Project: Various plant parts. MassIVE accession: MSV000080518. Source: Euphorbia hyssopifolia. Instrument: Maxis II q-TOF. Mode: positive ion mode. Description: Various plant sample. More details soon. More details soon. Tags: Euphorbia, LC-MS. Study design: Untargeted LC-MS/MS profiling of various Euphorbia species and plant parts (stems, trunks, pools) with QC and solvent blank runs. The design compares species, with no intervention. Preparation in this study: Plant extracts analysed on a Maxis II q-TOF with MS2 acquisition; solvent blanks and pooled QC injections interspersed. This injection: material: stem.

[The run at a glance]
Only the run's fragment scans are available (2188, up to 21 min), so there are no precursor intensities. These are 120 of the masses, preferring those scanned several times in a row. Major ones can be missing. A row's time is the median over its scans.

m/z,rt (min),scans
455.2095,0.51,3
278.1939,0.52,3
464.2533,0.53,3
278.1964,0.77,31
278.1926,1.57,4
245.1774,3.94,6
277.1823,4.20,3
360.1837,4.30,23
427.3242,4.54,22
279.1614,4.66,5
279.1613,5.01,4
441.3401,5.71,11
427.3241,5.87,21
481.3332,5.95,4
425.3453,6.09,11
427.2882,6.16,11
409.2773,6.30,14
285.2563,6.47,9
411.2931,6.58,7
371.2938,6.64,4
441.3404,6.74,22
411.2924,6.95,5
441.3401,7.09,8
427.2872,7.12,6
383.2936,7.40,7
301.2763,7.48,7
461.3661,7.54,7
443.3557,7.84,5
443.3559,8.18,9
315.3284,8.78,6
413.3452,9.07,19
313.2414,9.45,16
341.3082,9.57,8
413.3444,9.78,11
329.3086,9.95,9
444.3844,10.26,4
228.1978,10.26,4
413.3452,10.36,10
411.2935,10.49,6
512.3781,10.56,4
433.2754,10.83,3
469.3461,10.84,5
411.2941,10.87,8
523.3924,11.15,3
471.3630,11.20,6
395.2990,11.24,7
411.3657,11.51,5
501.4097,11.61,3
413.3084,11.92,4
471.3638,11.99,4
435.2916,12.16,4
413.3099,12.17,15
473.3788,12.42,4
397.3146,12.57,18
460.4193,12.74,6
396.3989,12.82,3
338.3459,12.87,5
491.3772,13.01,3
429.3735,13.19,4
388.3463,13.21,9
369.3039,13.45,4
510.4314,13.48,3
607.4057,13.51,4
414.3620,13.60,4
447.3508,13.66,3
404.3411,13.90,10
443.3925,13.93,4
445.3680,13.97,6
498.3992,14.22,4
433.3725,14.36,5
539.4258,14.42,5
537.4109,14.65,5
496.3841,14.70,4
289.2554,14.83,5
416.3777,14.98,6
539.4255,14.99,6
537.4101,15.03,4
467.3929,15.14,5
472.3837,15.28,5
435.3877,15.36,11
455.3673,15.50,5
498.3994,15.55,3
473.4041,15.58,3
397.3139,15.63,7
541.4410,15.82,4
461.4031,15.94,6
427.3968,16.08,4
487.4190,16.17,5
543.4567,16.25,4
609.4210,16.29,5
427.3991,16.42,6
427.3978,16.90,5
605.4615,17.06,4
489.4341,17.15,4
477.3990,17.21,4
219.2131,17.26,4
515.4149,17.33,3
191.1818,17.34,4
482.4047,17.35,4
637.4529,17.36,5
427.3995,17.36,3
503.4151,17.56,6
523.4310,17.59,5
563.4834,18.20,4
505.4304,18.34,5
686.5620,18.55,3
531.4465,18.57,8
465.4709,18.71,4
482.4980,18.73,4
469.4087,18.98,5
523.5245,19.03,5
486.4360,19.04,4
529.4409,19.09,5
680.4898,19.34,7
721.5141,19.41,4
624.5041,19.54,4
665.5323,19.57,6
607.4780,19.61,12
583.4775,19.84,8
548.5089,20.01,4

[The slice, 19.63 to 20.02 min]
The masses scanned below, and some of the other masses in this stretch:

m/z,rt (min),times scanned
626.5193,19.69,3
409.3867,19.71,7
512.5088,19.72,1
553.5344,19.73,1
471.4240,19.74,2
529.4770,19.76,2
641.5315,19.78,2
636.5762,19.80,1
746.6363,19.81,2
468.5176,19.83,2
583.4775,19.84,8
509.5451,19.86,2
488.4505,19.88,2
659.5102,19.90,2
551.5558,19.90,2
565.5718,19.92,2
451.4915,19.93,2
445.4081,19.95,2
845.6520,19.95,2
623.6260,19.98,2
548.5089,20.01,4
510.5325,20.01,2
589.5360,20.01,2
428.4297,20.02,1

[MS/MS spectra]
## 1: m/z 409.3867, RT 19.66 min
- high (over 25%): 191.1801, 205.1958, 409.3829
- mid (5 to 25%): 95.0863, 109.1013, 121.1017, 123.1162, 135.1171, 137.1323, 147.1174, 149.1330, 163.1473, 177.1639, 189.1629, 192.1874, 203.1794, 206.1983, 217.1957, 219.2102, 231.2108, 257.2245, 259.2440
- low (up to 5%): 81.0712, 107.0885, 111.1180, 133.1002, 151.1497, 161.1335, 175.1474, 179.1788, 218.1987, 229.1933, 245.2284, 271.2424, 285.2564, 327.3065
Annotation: Best ion formula, uncertain: C30H49+. May be an in-source fragment.
Fragment ions:
81.0712 C6H9+
95.0863 C7H11+
109.1013 C8H13+
111.1180 C8H15+
133.1002 C10H13+
135.1171 C10H15+
137.1323 C10H17+
151.1497 C11H19+
161.1335 C12H17+
163.1473 C12H19+
175.1474 C13H19+
177.1639 C13H21+
179.1788 C13H23+
189.1629 C14H21+
191.1801 C14H23+
203.1794 C15H23+
205.1958 C15H25+
217.1957 C16H25+
219.2102 C16H27+
229.1933 C17H25+
231.2108 C17H27+
245.2284 C18H29+
257.2245 C19H29+
259.2440 C19H31+
271.2424 C20H31+
285.2564 C21H33+
327.3065 C24H39+
409.3829 C30H49+ (precursor)

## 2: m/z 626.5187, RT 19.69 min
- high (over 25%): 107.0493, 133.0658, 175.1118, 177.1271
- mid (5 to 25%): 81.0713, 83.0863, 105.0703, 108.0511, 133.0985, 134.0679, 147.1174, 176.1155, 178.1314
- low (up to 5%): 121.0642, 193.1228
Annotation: By mass alone: 83.0863 C6H11+, 81.0713 C6H9+. Formula: undetermined. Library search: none.

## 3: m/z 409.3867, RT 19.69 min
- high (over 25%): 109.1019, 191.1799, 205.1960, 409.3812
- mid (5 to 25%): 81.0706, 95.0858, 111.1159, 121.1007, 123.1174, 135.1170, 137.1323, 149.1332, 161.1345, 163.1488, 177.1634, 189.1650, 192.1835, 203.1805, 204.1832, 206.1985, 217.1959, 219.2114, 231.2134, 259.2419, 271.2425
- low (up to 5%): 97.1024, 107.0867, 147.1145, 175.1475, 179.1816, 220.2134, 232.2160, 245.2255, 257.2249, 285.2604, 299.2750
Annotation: Best ion formula, uncertain: C30H49+. May be an in-source fragment.
Fragment ions:
81.0706 C6H9+
95.0858 C7H11+
97.1024 C7H13+
107.0867 C8H11+
109.1019 C8H13+
111.1159 C8H15+
135.1170 C10H15+
137.1323 C10H17+
163.1488 C12H19+
175.1475 C13H19+
177.1634 C13H21+
179.1816 C13H23+
189.1650 C14H21+
191.1799 C14H23+
203.1805 C15H23+
205.1960 C15H25+
217.1959 C16H25+
219.2114 C16H27+
231.2134 C17H27+
245.2255 C18H29+
257.2249 C19H29+
259.2419 C19H31+
271.2425 C20H31+
285.2604 C21H33+
299.2750 C22H35+
409.3812 C30H49+ (precursor)

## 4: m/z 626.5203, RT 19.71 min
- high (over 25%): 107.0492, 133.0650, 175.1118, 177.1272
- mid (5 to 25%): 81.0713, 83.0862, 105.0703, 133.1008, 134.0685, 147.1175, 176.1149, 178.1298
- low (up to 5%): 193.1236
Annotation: By mass alone: 83.0862 C6H11+, 81.0713 C6H9+. Formula: undetermined. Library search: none.

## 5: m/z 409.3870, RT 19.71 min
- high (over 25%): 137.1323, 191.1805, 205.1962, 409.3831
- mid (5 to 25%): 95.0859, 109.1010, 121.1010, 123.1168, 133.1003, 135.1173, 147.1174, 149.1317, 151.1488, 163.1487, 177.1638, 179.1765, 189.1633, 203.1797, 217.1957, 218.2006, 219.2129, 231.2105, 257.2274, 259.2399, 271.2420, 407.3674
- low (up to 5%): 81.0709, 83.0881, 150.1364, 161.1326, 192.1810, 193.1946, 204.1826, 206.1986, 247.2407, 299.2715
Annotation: Best ion formula, uncertain: C30H49+. May be an in-source fragment.
Fragment ions:
81.0709 C6H9+
95.0859 C7H11+
109.1010 C8H13+
133.1003 C10H13+
135.1173 C10H15+
137.1323 C10H17+
151.1488 C11H19+
161.1326 C12H17+
163.1487 C12H19+
177.1638 C13H21+
189.1633 C14H21+
191.1805 C14H23+
193.1946 C14H25+
203.1797 C15H23+
205.1962 C15H25+
217.1957 C16H25+
219.2129 C16H27+
231.2105 C17H27+
247.2407 C18H31+
257.2274 C19H29+
259.2399 C19H31+
271.2420 C20H31+
299.2715 C22H35+
409.3831 C30H49+ (precursor)

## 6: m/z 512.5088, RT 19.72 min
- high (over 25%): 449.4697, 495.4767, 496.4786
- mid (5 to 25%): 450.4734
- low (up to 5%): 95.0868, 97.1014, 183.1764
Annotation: Ion C32H66NO3+, likely [M+NH4]+ of C32H62O3; structure open.
Fragment ions:
95.0868 C7H11+
97.1014 C7H13+
183.1764 C12H23O+
449.4697 C31H61O+
495.4767 C32H63O3+

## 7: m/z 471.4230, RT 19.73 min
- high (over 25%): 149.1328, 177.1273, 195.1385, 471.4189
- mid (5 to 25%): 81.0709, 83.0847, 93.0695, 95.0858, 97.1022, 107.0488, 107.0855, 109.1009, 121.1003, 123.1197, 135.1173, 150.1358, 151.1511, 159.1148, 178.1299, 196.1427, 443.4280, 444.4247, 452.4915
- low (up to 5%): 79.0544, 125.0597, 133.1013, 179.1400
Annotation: Losses from the precursor: CO to 443.4280. By mass alone: 97.1022 C7H13+, 83.0847 C6H11+, 81.0709 C6H9+. Ranked ion formulas (unconfirmed): C32H55O2+, score 0.18. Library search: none.

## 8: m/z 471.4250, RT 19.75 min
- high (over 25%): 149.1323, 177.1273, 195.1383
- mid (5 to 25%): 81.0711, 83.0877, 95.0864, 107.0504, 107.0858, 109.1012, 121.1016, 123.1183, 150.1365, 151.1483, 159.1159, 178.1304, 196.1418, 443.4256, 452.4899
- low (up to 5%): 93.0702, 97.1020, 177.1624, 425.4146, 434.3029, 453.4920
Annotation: By mass alone: 95.0864 C7H11+, 81.0711 C6H9+. Ranked ion formulas (unconfirmed): C32H55O2+, score 0.14; C26H55N4O3+, score 0.09. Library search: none.

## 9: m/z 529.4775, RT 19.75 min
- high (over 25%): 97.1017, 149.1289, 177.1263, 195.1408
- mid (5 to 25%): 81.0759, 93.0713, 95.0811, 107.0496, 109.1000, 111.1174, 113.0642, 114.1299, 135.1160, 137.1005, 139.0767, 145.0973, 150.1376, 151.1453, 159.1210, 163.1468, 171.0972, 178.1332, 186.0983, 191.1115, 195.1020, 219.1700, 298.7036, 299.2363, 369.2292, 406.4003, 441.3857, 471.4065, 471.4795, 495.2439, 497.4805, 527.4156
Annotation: By mass alone: 111.1174 C8H15+, 97.1017 C7H13+, 93.0713 C7H9+. Formula: undetermined. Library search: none.

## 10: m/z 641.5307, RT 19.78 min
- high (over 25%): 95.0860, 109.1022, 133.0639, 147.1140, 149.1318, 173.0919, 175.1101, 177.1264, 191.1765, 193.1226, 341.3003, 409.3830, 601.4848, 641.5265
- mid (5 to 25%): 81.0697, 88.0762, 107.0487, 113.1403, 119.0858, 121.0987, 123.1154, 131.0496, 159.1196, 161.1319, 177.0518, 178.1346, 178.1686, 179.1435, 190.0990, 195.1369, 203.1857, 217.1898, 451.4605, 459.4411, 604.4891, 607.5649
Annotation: By mass alone: 109.1022 C8H13+, 88.0762 C4H10NO+. Formula: undetermined. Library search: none.

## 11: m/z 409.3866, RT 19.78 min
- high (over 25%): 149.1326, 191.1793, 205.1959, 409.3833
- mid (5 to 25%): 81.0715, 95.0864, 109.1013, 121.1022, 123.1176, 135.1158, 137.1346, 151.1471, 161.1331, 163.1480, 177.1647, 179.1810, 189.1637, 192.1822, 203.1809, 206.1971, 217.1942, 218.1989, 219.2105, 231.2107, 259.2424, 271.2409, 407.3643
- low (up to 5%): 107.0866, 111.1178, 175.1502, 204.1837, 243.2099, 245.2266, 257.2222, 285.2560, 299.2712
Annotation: Best ion formula, uncertain: C30H49+. May be an in-source fragment.
Fragment ions:
81.0715 C6H9+
95.0864 C7H11+
107.0866 C8H11+
109.1013 C8H13+
111.1178 C8H15+
135.1158 C10H15+
151.1471 C11H19+
161.1331 C12H17+
163.1480 C12H19+
175.1502 C13H19+
177.1647 C13H21+
179.1810 C13H23+
189.1637 C14H21+
191.1793 C14H23+
203.1809 C15H23+
205.1959 C15H25+
217.1942 C16H25+
219.2105 C16H27+
231.2107 C17H27+
243.2099 C18H27+
245.2266 C18H29+
259.2424 C19H31+
271.2409 C20H31+
285.2560 C21H33+
299.2712 C22H35+
409.3833 C30H49+ (precursor)

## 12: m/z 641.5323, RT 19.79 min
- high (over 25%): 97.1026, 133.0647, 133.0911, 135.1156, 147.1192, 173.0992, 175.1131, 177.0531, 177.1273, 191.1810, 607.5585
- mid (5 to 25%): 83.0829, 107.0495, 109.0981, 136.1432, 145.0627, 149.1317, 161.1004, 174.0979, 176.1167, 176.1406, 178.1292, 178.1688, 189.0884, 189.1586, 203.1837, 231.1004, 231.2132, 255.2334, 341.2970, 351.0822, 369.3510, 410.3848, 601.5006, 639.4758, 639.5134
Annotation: Ion C43H70NaO2+, likely [M+Na]+ of C43H70O2; structure open. This ion alone may not settle the call.
Fragment ions:
97.1026 C7H13+
107.0495 C7H7O+
133.0647 C9H9O+
145.0627 C8H10NaO+
175.1131 C12H15O+
177.1273 C12H17O+
189.0884 C10H14NaO2+
191.1810 C14H23+
231.2132 C17H27+
255.2334 C16H31O2+

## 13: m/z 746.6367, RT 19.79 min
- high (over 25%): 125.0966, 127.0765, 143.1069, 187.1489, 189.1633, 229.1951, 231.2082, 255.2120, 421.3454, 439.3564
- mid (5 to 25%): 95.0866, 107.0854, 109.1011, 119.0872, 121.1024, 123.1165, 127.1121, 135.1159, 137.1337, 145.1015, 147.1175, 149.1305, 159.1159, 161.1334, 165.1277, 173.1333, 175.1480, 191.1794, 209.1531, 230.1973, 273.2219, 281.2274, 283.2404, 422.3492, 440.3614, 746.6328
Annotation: Best ion formula, uncertain: C46H84NO6+.
Fragment ions:
95.0866 C7H11+
107.0854 C8H11+
109.1011 C8H13+
119.0872 C9H11+
125.0966 C8H13O+
127.0765 C7H11O2+
127.1121 C8H15O+
135.1159 C10H15+
137.1337 C10H17+
143.1069 C8H15O2+
145.1015 C11H13+
159.1159 C12H15+
161.1334 C12H17+
165.1277 C11H17O+
173.1333 C13H17+
175.1480 C13H19+
187.1489 C14H19+
189.1633 C14H21+
191.1794 C14H23+
209.1531 C13H21O2+
229.1951 C17H25+
231.2082 C17H27+
255.2120 C19H27+
273.2219 C19H29O+
281.2274 C21H29+
283.2404 C21H31+
746.6328 C46H84NO6+ (precursor)

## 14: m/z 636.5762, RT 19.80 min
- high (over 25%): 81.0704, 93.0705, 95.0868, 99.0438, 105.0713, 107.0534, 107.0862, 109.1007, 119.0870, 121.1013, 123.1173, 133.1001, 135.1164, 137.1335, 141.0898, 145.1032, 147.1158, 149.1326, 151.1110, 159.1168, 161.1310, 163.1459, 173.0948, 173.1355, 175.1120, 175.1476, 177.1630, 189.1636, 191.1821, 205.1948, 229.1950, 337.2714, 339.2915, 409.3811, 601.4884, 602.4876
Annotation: Appears at about the same time as scan 12, and the two masses fit one molecule, C43H70O2, as [M+Na]+ there and [M+NH4]+ here. The ion is then C43H74NO2+.
Fragment ions:
81.0704 C6H9+
93.0705 C7H9+
95.0868 C7H11+
99.0438 C5H7O2+
105.0713 C8H9+
107.0862 C8H11+
109.1007 C8H13+
119.0870 C9H11+
133.1001 C10H13+
135.1164 C10H15+
137.1335 C10H17+
141.0898 C8H13O2+
151.1110 C10H15O+
159.1168 C12H15+
161.1310 C12H17+
173.0948 C12H13O+
175.1120 C12H15O+
175.1476 C13H19+
177.1630 C13H21+
189.1636 C14H21+
205.1948 C15H25+
229.1950 C17H25+
409.3811 C30H49+

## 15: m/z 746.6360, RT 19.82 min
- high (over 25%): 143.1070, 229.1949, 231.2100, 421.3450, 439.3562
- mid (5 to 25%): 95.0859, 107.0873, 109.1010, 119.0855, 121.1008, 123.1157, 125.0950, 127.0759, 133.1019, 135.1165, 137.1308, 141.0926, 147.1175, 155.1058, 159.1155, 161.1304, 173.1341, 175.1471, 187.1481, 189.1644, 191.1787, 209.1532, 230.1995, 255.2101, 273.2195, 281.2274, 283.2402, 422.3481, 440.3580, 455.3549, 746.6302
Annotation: Best ion formula, uncertain: C46H84NO6+.
Fragment ions:
95.0859 C7H11+
107.0873 C8H11+
109.1010 C8H13+
119.0855 C9H11+
125.0950 C8H13O+
127.0759 C7H11O2+
133.1019 C10H13+
135.1165 C10H15+
137.1308 C10H17+
141.0926 C8H13O2+
143.1070 C8H15O2+
155.1058 C9H15O2+
159.1155 C12H15+
173.1341 C13H17+
175.1471 C13H19+
187.1481 C14H19+
189.1644 C14H21+
191.1787 C14H23+
209.1532 C13H21O2+
229.1949 C17H25+
231.2100 C17H27+
255.2101 C19H27+
273.2195 C19H29O+
281.2274 C21H29+
283.2402 C21H31+
746.6302 C46H84NO6+ (precursor)

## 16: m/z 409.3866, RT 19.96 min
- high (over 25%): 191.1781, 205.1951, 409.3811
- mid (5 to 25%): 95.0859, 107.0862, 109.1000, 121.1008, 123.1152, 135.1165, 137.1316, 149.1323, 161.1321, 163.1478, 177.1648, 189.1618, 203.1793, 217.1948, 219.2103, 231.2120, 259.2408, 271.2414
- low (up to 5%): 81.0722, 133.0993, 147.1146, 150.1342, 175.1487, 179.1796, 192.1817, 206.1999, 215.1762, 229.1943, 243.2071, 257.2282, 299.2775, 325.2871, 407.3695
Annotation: The ion is C30H49+. A better scan would help confirm this.
Fragment ions:
95.0859 C7H11+
107.0862 C8H11+
109.1000 C8H13+
135.1165 C10H15+
137.1316 C10H17+
161.1321 C12H17+
163.1478 C12H19+
175.1487 C13H19+
177.1648 C13H21+
179.1796 C13H23+
189.1618 C14H21+
191.1781 C14H23+
203.1793 C15H23+
205.1951 C15H25+
217.1948 C16H25+
219.2103 C16H27+
229.1943 C17H25+
231.2120 C17H27+
257.2282 C19H29+
259.2408 C19H31+
271.2414 C20H31+
325.2871 C24H37+
409.3811 C30H49+ (precursor)

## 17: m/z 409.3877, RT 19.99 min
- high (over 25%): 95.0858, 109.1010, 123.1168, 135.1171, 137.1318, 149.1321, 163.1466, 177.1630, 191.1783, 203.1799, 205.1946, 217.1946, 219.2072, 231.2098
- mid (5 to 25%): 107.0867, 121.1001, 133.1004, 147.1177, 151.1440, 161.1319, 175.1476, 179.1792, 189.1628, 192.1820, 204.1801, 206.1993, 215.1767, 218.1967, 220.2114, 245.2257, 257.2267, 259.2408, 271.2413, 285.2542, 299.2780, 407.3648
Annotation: Best ion formula, uncertain: C30H49+. A better scan would help confirm this.
Fragment ions:
95.0858 C7H11+
107.0867 C8H11+
109.1010 C8H13+
133.1004 C10H13+
135.1171 C10H15+
137.1318 C10H17+
161.1319 C12H17+
163.1466 C12H19+
175.1476 C13H19+
177.1630 C13H21+
179.1792 C13H23+
189.1628 C14H21+
191.1783 C14H23+
203.1799 C15H23+
205.1946 C15H25+
217.1946 C16H25+
231.2098 C17H27+
245.2257 C18H29+
257.2267 C19H29+
259.2408 C19H31+
271.2413 C20H31+

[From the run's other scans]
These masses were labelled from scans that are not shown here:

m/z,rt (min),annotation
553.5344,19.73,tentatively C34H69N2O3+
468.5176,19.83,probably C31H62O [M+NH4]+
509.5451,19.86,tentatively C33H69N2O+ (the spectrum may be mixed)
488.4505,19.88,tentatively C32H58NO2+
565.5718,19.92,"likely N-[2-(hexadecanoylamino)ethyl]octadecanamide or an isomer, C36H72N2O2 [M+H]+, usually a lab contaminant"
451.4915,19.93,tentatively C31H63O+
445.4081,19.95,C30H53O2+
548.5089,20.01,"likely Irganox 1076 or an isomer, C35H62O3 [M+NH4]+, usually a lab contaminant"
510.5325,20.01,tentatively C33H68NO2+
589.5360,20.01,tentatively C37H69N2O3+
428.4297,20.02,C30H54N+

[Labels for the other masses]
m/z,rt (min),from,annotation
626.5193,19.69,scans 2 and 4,unassigned
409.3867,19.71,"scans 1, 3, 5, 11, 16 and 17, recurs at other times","tentatively C30H49+ (perhaps background, or a peak's tail)"
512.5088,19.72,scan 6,probably C32H62O3 [M+NH4]+
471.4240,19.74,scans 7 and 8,unassigned
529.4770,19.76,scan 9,unassigned
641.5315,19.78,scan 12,probably C43H70O2 [M+Na]+
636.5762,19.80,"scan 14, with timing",probably [M+NH4]+ of the molecule that gives 641.5315 (C43H70O2)
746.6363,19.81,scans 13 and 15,tentatively C46H84NO6+
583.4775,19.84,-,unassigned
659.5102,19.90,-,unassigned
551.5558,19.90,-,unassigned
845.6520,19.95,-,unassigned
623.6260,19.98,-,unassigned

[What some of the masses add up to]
- At 19.78 min, 2 masses probably come from one molecule, C43H70O2: 641.5315 [M+Na]+ and 636.5762 [M+NH4]+.